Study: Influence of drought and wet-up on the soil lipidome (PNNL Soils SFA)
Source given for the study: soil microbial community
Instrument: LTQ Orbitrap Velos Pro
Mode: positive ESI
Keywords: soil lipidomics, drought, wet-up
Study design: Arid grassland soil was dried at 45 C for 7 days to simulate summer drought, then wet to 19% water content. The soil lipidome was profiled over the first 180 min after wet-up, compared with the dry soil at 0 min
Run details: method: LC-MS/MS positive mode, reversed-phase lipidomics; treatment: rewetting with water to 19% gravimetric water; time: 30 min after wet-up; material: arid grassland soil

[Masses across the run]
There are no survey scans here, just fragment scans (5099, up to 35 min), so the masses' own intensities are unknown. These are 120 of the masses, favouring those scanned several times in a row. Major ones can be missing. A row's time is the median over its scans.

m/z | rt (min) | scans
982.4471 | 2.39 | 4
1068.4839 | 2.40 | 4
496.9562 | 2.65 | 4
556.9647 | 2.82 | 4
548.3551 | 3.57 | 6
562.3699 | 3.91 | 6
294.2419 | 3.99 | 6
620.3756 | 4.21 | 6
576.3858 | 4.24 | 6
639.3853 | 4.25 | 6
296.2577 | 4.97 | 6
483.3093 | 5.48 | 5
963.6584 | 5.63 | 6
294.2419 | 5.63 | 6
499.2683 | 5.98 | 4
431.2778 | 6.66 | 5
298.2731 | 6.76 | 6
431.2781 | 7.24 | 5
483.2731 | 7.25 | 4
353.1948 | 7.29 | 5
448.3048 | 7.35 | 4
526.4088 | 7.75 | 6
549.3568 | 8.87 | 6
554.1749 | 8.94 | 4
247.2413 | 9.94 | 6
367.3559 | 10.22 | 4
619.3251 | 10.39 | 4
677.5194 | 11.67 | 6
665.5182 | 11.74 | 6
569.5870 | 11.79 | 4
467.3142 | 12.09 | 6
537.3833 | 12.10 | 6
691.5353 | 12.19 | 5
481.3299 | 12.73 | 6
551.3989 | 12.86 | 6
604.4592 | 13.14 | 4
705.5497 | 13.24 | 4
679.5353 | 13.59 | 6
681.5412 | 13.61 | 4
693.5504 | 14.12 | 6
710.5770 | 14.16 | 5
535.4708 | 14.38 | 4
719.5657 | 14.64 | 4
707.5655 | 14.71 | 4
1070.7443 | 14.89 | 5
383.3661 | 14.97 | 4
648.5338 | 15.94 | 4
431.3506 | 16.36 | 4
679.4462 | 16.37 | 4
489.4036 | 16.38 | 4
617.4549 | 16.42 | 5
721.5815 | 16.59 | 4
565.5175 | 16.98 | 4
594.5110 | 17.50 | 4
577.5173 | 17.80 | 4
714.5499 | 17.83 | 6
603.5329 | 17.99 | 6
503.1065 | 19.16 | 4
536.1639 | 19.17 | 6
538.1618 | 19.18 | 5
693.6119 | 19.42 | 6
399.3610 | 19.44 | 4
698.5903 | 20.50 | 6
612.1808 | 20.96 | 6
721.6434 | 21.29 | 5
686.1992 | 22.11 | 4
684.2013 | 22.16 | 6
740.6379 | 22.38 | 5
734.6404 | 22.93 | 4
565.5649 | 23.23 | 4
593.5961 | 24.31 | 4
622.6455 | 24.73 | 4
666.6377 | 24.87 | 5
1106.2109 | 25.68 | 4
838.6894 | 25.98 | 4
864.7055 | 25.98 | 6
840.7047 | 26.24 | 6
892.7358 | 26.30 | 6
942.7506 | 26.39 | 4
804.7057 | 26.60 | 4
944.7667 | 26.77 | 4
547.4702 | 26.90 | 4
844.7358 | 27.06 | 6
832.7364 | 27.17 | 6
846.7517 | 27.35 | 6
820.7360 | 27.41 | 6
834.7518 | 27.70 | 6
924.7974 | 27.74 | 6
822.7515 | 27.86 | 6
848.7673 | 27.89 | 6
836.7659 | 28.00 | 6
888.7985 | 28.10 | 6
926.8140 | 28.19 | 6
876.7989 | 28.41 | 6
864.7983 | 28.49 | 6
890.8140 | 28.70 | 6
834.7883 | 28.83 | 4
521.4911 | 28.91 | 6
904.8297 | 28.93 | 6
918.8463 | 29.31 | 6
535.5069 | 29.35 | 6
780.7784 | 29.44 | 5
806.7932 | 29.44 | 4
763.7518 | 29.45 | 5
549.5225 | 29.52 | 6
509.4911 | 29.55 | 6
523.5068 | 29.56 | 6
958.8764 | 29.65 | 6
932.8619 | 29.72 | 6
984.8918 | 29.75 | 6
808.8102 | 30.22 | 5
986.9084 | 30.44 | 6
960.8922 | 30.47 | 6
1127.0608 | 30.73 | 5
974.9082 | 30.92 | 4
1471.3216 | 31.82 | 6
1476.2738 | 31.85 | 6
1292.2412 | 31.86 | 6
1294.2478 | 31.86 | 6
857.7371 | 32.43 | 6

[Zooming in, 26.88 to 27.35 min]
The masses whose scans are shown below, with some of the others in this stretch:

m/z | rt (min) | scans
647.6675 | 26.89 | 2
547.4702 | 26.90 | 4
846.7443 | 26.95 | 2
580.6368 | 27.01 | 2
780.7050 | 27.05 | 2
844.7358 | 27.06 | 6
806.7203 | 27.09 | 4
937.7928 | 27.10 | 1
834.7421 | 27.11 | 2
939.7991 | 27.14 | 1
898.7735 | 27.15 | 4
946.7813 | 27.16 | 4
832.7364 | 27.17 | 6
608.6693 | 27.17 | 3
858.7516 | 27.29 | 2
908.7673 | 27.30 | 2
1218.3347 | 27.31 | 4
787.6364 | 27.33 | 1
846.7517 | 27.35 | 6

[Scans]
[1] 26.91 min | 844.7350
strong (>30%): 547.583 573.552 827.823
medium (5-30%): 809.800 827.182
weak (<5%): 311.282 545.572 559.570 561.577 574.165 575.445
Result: Ion formula probably C53H98NO6+. This scan alone may not settle the call.

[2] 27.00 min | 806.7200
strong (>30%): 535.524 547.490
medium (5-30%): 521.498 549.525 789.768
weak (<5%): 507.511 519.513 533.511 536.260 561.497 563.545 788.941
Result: Ion formula C50H96NO6+; adduct and structure open. This scan alone may not settle the call. Much of the strong signal is not assigned to this ion.

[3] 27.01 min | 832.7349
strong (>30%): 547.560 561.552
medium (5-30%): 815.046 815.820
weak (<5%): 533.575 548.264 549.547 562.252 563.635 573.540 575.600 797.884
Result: Ion formula probably C52H98NO6+.

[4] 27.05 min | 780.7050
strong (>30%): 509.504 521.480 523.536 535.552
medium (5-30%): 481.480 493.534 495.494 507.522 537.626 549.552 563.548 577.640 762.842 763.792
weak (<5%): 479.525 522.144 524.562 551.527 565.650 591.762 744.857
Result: Ion formula C48H94NO6+; adduct and structure open. This scan alone may not settle the call.

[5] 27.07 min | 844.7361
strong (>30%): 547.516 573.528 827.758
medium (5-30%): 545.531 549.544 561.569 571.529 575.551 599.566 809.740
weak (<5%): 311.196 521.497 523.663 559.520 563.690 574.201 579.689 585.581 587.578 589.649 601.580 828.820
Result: Ion formula C53H98NO6+; adduct and structure open. This scan alone may not settle the call.

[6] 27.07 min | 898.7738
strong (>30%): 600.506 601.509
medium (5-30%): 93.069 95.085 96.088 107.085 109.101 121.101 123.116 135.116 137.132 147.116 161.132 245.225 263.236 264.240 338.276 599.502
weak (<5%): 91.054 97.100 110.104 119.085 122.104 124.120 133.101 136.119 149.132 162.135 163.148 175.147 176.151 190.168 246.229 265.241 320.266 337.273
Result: Ion formula C57H102NO6+; adduct and structure open. What was isolated is the M+2 isotope of that ion.

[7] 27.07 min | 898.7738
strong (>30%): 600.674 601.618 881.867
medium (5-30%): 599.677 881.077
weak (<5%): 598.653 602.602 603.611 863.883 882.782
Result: Ion formula probably C57H102NO6+. What was isolated is the M+2 isotope of that ion.

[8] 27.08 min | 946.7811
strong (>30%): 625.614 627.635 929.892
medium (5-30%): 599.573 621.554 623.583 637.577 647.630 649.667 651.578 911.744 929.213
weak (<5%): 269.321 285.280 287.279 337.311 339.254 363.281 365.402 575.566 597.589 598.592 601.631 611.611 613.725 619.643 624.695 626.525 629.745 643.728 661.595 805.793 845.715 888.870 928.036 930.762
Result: Ion formula probably C61H104NO6+.

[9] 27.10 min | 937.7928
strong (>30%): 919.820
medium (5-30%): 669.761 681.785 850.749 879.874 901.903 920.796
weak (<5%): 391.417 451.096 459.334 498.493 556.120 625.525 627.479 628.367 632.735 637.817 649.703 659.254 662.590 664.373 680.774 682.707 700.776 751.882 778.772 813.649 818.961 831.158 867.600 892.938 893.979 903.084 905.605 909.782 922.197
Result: Ion formula probably C59H105N2O6+. This ion alone may not settle the call.

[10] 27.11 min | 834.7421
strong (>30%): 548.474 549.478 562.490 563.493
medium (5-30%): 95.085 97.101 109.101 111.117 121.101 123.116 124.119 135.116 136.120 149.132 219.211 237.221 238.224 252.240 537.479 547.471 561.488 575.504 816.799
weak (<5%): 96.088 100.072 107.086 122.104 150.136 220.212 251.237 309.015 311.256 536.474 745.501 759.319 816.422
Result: Fragments with one fitting formula: 149.132 C11H17+, 135.116 C10H15+, 123.116 C9H15+, 121.101 C9H13+, 111.117 C8H15+, 109.101 C8H13+, 97.101 C7H13+, 95.085 C7H11+.

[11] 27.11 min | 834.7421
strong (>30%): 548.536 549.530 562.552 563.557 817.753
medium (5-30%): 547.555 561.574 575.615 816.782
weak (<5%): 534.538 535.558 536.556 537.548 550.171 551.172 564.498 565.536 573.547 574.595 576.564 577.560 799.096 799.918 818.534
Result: Ion formula probably C52H98NO6+. What was isolated is the M+2 isotope of that ion.

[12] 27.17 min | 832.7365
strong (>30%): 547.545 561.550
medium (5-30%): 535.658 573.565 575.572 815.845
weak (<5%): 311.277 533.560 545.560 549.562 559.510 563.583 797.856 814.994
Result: Ion formula probably C52H98NO6+.

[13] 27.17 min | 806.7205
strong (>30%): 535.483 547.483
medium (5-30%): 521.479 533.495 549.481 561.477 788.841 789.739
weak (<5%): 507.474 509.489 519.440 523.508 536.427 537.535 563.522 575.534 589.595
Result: Ion formula probably C50H96NO6+. This scan alone may not settle the call.

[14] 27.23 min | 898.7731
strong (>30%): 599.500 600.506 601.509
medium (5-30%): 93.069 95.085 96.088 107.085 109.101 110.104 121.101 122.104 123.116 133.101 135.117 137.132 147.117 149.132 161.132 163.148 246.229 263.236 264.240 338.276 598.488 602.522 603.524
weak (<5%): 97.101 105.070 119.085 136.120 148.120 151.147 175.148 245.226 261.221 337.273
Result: Ion formula C57H102NO6+; adduct and structure open. What was isolated is the M+2 isotope of that ion.

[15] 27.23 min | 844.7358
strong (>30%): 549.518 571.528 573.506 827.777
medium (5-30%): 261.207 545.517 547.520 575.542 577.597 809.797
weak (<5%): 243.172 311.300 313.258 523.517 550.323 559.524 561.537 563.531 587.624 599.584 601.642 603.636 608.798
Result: Ion formula probably C53H98NO6+. Much of the strong signal is not assigned to this ion.

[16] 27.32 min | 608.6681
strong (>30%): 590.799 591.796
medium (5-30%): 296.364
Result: Reads as inorganic or metal-containing ion. This scan alone may not settle the call. Confidence 0.78.

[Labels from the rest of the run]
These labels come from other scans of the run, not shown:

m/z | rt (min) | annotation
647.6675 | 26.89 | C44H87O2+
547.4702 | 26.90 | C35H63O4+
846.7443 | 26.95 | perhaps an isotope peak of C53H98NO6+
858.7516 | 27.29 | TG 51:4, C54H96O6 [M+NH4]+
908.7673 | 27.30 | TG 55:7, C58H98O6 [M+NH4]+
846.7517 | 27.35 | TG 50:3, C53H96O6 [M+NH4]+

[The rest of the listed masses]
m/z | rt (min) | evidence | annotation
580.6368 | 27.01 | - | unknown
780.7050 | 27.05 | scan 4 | probably C48H94NO6+
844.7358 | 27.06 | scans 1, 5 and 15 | tentatively C53H98NO6+
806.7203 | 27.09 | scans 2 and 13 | probably C50H96NO6+ (the spectrum may be mixed)
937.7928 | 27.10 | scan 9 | tentatively C59H105N2O6+
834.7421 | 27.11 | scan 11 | perhaps an isotope peak of C52H98NO6+
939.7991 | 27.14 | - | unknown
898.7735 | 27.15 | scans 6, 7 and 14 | perhaps an isotope peak of C57H102NO6+
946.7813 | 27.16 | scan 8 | tentatively C61H104NO6+
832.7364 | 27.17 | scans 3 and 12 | tentatively C52H98NO6+
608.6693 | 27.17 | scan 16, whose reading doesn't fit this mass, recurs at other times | unknown (perhaps background, or a peak's tail)
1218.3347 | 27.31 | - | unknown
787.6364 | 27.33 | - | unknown